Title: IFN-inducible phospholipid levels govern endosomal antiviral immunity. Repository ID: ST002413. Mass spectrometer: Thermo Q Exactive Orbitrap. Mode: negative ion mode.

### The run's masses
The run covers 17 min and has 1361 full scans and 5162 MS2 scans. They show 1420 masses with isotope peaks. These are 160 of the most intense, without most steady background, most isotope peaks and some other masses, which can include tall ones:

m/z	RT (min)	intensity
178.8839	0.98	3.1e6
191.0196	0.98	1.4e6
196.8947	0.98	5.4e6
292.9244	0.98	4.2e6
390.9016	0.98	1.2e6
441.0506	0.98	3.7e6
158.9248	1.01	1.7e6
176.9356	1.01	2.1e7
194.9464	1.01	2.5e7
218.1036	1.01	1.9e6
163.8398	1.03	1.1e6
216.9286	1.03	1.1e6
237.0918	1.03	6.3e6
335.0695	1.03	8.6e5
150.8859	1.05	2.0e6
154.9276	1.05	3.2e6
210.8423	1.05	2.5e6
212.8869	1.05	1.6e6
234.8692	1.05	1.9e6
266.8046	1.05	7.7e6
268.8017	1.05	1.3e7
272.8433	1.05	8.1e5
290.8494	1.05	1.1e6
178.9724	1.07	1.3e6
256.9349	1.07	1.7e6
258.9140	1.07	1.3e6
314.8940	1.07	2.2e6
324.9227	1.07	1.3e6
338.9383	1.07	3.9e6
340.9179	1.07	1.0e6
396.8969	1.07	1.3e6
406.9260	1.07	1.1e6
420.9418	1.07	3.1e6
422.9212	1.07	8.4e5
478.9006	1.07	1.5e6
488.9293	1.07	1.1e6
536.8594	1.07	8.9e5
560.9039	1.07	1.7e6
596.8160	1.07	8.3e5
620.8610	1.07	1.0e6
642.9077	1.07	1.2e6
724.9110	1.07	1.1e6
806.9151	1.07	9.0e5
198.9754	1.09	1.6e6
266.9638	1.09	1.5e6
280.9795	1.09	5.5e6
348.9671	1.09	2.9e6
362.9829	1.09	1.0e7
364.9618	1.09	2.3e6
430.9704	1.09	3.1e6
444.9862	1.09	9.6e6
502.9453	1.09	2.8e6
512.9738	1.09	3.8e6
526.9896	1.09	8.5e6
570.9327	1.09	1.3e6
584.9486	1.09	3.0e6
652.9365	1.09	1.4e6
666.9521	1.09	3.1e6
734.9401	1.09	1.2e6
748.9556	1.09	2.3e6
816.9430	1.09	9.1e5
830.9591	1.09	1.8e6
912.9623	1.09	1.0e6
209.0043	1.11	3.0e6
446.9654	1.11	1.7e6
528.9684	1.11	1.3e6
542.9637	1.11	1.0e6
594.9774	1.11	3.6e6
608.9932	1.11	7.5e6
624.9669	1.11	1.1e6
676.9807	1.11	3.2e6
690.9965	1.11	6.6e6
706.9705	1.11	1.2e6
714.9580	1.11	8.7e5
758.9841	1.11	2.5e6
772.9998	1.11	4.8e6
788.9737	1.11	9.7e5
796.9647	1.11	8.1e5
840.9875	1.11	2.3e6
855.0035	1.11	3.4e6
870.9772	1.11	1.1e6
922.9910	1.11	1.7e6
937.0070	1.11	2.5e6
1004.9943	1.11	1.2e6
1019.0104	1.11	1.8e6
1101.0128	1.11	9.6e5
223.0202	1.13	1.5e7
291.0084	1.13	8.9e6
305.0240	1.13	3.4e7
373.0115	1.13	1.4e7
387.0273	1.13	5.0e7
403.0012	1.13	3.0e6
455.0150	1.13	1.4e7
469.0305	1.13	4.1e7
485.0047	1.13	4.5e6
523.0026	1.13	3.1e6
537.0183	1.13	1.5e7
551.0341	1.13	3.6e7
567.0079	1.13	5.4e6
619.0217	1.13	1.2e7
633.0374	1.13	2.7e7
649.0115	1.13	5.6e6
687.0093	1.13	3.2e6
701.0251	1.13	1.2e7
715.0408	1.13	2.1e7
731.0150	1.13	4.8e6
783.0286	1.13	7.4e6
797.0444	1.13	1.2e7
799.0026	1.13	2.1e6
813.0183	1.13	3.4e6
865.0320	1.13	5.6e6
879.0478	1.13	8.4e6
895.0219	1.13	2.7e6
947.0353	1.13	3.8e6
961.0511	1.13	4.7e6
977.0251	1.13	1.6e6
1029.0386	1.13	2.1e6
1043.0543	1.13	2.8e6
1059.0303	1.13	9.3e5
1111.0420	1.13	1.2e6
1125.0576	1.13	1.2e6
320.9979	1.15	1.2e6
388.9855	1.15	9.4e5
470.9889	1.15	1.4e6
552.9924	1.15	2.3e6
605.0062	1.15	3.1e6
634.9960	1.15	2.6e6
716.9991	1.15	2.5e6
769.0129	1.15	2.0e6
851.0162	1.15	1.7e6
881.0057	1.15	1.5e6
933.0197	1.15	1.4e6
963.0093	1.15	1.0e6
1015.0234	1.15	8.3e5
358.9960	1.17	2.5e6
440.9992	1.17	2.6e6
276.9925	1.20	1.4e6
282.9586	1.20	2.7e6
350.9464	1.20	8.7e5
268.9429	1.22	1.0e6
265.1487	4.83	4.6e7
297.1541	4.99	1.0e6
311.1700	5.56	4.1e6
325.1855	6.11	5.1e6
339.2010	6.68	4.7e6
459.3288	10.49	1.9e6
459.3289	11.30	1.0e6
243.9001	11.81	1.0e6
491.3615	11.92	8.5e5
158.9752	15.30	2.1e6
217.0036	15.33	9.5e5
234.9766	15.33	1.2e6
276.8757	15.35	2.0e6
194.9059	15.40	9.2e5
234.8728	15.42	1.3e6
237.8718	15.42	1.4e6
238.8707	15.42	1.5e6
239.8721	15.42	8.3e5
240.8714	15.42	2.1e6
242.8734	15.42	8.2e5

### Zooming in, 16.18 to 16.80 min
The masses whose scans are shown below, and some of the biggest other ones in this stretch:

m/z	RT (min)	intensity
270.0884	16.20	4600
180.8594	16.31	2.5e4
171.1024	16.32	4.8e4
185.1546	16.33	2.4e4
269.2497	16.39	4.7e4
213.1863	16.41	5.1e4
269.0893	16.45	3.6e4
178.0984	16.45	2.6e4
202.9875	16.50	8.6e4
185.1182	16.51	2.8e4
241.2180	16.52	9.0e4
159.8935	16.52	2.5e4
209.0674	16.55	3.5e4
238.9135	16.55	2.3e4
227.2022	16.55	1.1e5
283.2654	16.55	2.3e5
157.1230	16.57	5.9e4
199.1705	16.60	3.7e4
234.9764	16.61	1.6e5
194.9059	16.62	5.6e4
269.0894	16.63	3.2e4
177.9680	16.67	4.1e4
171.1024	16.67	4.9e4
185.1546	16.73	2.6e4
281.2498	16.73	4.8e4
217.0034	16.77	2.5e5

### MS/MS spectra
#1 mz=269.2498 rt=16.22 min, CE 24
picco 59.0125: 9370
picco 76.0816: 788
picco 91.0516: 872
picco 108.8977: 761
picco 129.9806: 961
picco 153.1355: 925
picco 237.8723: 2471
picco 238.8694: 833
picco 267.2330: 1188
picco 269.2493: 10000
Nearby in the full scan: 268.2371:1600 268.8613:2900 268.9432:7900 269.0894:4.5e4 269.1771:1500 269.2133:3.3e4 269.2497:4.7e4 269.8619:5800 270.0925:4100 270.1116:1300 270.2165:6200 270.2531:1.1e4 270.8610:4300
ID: C17H33O2-; most likely C17H34O2 as [M-H]-. No structure assigned. Estimated probability 0.94.
Peaks:
- 59.0125 C2H3O2-
- 269.2493 C17H33O2- precursor
Ranked candidates for C17H34O2 [M-H]-:
- 17-hydroxyheptadecanal, O=CCCCCCCCCCCCCCCCCO: 9%
- heptadec-8-ene-1,2-diol, CCCCCCCCC=CCCCCCC(O)CO: 5%
- none of these: 86%

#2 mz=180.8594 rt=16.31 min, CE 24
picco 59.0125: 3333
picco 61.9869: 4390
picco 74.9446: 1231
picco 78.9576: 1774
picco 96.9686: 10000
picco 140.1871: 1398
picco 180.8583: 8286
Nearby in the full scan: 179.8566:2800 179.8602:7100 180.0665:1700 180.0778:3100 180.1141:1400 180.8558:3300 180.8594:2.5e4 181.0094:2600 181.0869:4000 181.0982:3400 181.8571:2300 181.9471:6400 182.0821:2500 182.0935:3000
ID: Likely inorganic or metal-containing ion. Estimated probability 0.80.

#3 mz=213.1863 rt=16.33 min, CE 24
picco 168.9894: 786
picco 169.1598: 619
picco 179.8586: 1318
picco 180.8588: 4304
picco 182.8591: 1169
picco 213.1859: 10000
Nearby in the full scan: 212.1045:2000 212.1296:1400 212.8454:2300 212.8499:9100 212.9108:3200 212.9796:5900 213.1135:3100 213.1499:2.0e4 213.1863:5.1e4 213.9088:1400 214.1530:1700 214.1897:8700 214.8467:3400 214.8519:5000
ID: C13H25O2-; most likely C13H26O2 as [M-H]-. No structure assigned.

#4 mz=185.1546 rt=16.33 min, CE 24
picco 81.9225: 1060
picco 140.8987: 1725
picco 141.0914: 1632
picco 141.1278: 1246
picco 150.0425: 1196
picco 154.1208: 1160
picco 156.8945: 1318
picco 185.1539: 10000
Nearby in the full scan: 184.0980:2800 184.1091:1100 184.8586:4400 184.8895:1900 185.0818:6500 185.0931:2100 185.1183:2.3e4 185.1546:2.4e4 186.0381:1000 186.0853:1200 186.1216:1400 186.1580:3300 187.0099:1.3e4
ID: C11H21O2-; most likely C11H22O2 as [M-H]-. No structure assigned. The spectrum may be mixed.

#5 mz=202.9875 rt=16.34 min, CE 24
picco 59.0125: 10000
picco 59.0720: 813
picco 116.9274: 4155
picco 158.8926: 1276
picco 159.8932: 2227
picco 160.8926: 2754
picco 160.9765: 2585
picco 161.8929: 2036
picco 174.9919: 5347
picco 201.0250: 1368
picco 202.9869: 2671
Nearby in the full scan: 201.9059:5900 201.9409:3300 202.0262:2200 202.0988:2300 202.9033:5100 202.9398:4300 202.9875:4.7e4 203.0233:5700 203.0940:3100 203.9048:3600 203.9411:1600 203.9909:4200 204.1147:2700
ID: Losses from the precursor: CO to 174.9919, C2H2O to 160.9765.

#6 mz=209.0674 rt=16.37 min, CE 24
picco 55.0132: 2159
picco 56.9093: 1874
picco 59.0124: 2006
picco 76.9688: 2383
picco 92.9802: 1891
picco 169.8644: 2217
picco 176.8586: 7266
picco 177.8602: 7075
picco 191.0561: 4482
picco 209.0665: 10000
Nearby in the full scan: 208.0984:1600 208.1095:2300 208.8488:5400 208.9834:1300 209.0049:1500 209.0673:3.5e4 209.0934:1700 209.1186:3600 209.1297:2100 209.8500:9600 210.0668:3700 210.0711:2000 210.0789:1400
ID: Likely inorganic or metal-containing ion. Estimated probability 0.80.

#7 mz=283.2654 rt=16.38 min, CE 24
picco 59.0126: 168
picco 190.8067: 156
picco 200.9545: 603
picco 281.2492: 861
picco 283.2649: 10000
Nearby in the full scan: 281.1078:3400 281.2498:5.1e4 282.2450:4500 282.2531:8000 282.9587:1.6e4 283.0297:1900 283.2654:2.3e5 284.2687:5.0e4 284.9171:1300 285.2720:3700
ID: C18H35O2-; most likely C18H36O2 as [M-H]-. No structure assigned.

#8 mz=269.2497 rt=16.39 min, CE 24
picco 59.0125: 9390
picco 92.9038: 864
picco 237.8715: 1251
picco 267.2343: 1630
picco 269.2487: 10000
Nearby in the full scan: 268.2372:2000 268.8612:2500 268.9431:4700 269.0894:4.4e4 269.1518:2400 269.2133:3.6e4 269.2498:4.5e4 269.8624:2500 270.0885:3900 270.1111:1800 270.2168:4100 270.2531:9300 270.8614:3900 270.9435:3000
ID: C17H33O2-; most likely C17H34O2 as [M-H]-. No structure assigned. Estimated probability 0.97.
Peaks:
- 59.0125 C2H3O2-
- 269.2487 C17H33O2- precursor
Ranked candidates for C17H34O2 [M-H]-:
- 17-hydroxyheptadecanal, O=CCCCCCCCCCCCCCCCCO: 9%
- heptadec-8-ene-1,2-diol, CCCCCCCCC=CCCCCCC(O)CO: 5%
- none of these: 86%

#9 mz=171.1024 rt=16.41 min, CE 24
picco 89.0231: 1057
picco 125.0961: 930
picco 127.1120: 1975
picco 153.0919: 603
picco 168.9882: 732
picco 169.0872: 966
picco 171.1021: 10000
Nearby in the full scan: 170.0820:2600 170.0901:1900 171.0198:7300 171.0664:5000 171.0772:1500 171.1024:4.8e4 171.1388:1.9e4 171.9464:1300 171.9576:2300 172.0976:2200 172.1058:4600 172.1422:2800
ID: Ion formula C9H15O3-; adduct and structure open. Estimated probability 0.91.
Peaks:
- 89.0231 C3H5O3- (C6H10 lost)
- 125.0961 C8H13O- (CH2O2 lost)
- 127.1120 C8H15O- (CO2 lost)
- 153.0919 C9H13O2- (H2O lost)
- 171.1021 C9H15O3- precursor

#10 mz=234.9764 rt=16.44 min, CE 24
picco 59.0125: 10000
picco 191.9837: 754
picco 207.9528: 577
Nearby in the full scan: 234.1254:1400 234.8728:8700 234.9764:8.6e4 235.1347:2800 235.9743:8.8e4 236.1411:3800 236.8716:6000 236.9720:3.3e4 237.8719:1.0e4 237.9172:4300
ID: Formula candidates: C6H4ClN2O6- 0.75.

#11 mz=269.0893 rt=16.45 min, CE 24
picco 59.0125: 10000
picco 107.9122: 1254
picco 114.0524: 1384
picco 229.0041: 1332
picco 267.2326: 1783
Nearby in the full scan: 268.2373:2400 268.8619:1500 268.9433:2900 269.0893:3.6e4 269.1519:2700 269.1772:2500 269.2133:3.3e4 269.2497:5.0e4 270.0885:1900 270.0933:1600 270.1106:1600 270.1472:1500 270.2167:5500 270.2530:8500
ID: Formula candidates: C10H21O4S2- 0.14. The spectrum may be mixed.

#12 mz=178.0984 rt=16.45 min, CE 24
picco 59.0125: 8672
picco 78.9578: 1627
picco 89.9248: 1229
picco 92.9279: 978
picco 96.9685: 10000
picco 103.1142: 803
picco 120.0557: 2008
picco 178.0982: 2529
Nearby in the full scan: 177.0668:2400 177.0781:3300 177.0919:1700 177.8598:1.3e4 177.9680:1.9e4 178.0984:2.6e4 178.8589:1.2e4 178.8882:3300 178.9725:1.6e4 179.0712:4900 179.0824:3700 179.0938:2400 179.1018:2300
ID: No confident match or formula. The spectrum may be mixed.

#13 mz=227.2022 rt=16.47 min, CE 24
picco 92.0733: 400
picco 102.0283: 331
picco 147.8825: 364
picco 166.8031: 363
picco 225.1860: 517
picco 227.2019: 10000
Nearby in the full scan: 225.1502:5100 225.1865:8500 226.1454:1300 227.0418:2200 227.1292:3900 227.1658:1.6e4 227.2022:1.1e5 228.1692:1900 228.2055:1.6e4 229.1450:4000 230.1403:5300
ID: Best ion formula, uncertain: C14H27O2-.

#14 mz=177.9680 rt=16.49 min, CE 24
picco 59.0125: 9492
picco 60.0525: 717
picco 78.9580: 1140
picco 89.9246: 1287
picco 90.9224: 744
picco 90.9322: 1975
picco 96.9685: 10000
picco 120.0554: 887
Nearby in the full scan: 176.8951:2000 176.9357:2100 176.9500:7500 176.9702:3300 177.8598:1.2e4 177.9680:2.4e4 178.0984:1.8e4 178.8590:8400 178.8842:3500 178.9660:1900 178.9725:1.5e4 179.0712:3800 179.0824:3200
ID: Likely inorganic or metal-containing ion. Estimated probability 0.80. The spectrum may be mixed.

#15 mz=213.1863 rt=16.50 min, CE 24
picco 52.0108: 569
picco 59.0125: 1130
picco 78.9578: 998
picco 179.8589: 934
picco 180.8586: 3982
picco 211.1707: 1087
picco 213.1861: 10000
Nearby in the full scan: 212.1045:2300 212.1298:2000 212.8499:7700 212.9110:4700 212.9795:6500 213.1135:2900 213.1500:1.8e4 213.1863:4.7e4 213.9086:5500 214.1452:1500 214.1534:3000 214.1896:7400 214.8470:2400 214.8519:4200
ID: Best ion formula, uncertain: C13H25O2-. This scan alone may not settle the call.

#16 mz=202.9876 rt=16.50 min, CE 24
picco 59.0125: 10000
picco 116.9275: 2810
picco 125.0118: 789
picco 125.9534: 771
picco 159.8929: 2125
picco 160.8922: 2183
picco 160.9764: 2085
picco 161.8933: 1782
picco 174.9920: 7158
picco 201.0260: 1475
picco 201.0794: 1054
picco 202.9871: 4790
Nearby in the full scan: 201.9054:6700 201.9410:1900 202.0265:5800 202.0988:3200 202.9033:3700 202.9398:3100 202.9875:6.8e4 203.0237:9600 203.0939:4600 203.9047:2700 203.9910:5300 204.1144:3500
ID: Losses from the precursor: CO to 174.9920, C2H2O to 160.9764. Formula candidates: C3H9O6P2- 0.38.

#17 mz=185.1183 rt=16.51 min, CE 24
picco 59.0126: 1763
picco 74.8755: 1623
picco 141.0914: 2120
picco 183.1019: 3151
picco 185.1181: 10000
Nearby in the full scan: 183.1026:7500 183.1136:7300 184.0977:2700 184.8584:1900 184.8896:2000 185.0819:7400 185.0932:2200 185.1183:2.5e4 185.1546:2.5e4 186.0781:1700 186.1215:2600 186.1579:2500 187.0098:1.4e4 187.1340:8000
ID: Best ion formula, uncertain: C10H17O3-. The spectrum may be mixed.

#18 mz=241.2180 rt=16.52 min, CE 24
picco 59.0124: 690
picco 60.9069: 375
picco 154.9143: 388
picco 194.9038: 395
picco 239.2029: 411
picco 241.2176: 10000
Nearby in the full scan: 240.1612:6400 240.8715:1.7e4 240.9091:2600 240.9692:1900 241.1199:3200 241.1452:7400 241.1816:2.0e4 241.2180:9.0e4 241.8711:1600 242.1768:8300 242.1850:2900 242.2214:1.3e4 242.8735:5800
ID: Best ion formula, uncertain: C15H29O2-.

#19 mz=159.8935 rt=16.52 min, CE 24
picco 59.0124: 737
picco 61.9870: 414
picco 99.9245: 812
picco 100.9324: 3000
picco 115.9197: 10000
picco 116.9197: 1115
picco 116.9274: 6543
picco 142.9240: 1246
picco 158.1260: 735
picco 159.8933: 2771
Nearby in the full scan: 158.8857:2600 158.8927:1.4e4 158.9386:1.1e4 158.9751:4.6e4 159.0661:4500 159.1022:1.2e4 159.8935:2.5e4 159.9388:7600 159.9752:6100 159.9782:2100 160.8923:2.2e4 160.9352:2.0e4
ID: Likely inorganic or metal-containing ion. Estimated probability 0.80. The spectrum may be mixed.

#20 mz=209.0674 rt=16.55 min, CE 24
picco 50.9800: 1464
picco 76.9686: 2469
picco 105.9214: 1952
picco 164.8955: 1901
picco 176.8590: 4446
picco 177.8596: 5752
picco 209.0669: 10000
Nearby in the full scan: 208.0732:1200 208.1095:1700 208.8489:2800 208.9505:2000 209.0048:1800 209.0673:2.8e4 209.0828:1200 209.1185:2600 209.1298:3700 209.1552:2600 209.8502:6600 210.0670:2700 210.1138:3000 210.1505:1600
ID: Likely inorganic or metal-containing ion. Estimated probability 0.80.

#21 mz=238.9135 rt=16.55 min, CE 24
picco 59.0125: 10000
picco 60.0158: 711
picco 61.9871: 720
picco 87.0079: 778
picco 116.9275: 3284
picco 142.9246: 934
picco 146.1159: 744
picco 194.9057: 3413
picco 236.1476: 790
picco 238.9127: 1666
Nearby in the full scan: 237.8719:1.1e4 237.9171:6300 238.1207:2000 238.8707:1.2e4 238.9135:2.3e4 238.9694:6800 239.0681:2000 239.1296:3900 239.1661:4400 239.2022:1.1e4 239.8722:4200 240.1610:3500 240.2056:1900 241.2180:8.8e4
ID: No annotation. The spectrum may be mixed.

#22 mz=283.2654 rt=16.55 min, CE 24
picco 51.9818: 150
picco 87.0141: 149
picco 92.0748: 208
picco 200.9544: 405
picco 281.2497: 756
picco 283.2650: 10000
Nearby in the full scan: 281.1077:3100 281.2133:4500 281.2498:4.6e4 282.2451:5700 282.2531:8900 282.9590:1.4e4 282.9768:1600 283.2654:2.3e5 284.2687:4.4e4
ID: Best ion formula, uncertain: C18H35O2-.

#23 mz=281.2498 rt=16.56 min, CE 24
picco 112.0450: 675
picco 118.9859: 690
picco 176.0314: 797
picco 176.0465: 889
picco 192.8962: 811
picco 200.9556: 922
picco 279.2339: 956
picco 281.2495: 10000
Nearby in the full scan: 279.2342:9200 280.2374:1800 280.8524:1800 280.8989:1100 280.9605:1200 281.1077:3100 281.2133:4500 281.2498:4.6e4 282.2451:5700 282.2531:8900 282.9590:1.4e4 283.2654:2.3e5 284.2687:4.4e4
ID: Best ion formula, uncertain: C18H33O2-. This scan alone may not settle the call.

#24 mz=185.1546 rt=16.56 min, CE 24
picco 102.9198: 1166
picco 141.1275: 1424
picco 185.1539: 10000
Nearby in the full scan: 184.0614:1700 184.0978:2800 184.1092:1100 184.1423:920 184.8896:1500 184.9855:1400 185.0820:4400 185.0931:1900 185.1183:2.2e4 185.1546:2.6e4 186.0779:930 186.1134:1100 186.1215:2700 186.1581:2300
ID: Best ion formula, uncertain: C11H21O2-. This scan alone may not settle the call. Estimated probability 0.81. The spectrum may be mixed.
Peaks:
- 141.1275 C9H17O- (C2H4O lost)
- 185.1539 C11H21O2- precursor
Ranked candidates for C11H22O2 [M-H]-:
- Nonyl acetate, CCCCCCCCCOC(C)=O: 18%
- none of these: 82%

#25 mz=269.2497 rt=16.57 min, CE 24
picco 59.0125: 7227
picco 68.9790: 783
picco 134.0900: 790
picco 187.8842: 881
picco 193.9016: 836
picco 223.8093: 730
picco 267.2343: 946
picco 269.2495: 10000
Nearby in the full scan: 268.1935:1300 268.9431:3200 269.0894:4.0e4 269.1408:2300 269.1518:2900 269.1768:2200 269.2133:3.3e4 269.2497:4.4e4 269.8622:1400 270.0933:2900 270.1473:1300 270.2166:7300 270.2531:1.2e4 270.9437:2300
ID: Ion formula C17H33O2-; adduct and structure open. This scan alone may not settle the call. Estimated probability 0.94. The spectrum may be mixed.
Peaks:
- 59.0125 C2H3O2-
- 269.2495 C17H33O2- precursor

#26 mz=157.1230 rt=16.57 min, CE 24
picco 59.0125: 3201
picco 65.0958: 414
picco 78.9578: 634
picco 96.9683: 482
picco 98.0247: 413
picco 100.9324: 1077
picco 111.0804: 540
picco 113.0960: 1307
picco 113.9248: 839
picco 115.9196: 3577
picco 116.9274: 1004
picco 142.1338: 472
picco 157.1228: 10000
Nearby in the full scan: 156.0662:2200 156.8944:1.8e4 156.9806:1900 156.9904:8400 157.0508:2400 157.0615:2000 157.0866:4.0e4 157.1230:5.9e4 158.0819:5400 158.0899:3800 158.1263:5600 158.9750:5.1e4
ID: Best ion formula, uncertain: C9H17O2-. This scan alone may not settle the call. The spectrum may be mixed.

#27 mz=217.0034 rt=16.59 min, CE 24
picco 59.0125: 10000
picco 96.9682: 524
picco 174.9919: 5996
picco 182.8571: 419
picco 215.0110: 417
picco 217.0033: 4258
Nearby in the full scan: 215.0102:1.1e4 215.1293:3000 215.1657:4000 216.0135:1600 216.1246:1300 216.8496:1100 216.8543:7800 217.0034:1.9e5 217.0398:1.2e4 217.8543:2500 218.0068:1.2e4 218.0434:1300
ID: Losses from the precursor: C2H2O to 174.9919. Formula candidates: C5H5N4O4S- 0.48; C4H11O6P2- 0.43.

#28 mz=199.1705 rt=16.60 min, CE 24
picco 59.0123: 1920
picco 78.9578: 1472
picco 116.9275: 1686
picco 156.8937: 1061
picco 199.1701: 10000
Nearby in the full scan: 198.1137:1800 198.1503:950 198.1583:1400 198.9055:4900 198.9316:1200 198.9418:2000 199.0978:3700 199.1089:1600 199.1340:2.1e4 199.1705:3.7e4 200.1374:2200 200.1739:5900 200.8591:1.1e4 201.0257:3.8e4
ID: Ion formula C12H23O2-; adduct and structure open. This scan alone may not settle the call.

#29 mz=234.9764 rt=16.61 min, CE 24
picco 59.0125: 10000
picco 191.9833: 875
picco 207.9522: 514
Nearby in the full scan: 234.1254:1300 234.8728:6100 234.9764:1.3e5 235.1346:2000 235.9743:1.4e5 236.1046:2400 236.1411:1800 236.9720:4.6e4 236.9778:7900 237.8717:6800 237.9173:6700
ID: Formula candidates: C6H4ClN2O6- 0.47.

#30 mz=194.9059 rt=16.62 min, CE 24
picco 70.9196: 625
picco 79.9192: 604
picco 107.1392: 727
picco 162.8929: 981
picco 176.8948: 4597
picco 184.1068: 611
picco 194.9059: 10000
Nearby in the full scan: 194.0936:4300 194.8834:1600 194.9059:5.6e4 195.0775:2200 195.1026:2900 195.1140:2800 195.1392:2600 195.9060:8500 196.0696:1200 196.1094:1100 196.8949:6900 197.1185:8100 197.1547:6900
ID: Likely inorganic or metal-containing ion. Estimated probability 0.65.

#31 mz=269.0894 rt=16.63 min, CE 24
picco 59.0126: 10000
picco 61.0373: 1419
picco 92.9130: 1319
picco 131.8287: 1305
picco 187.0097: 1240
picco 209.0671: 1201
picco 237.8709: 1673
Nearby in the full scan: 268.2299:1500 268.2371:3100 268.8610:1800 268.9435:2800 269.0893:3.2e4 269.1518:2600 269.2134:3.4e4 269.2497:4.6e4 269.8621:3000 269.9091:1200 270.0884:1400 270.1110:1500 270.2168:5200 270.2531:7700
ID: Formula candidates: C10H13N4O5- 0.23; C9H17O9- 0.09. The spectrum may be mixed.

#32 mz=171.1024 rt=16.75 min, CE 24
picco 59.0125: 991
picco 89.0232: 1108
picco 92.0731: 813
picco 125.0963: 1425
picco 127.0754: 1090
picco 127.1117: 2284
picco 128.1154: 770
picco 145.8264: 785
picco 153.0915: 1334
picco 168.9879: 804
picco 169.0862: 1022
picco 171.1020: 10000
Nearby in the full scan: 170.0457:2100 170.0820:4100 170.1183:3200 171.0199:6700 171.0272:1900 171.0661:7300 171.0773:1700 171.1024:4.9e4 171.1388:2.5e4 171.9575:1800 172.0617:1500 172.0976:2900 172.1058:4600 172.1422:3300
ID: Ion formula C9H15O3-; adduct and structure open. Estimated probability 0.91.
Peaks:
- 59.0125 C2H3O2- (C7H12O lost)
- 89.0232 C3H5O3- (C6H10 lost)
- 125.0963 C8H13O- (CH2O2 lost)
- 127.0754 C7H11O2- (C2H4O lost)
- 127.1117 C8H15O- (CO2 lost)
- 153.0915 C9H13O2- (H2O lost)
- 171.1020 C9H15O3- precursor

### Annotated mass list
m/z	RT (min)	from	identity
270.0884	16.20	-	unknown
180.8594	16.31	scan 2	probably an inorganic or metal-containing ion
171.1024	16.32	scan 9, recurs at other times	C9H15O3- (perhaps background, or a peak's tail)
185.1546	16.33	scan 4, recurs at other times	probably C11H22O2 [M-H]- (the spectrum may be mixed) (perhaps background, or a peak's tail)
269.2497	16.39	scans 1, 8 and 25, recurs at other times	probably C17H34O2 [M-H]- (perhaps background, or a peak's tail)
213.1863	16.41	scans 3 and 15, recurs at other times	probably C13H26O2 [M-H]- (perhaps background, or a peak's tail)
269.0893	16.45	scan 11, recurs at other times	unknown (perhaps background, or a peak's tail)
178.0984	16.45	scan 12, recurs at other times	unknown (perhaps background, or a peak's tail)
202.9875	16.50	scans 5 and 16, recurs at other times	unknown (perhaps background, or a peak's tail)
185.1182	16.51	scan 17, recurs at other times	tentatively C10H17O3- (the spectrum may be mixed) (perhaps background, or a peak's tail)
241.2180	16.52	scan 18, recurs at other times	tentatively C15H29O2- (perhaps background, or a peak's tail)
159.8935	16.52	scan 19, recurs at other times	probably an inorganic or metal-containing ion (perhaps background, or a peak's tail)
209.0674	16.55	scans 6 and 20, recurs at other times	probably an inorganic or metal-containing ion (perhaps background, or a peak's tail)
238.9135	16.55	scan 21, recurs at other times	unknown (perhaps background, or a peak's tail)
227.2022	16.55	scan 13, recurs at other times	tentatively C14H27O2- (perhaps background, or a peak's tail)
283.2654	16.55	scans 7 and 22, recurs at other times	probably C18H36O2 [M-H]- (perhaps background, or a peak's tail)
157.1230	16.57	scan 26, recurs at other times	tentatively C9H17O2- (the spectrum may be mixed) (perhaps background, or a peak's tail)
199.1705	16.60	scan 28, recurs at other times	probably C12H23O2- (perhaps background, or a peak's tail)
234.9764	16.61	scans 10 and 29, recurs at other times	unknown (perhaps background, or a peak's tail)
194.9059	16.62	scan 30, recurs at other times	probably an inorganic or metal-containing ion (perhaps background, or a peak's tail)
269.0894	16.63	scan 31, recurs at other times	unknown (perhaps background, or a peak's tail)
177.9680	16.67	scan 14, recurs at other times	probably an inorganic or metal-containing ion (perhaps background, or a peak's tail)
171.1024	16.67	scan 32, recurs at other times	C9H15O3- (perhaps background, or a peak's tail)
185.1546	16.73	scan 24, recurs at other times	tentatively C11H21O2- (the spectrum may be mixed) (perhaps background, or a peak's tail)
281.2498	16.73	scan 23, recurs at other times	tentatively C18H33O2- (perhaps background, or a peak's tail)
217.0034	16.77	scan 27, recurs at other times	unknown (perhaps background, or a peak's tail)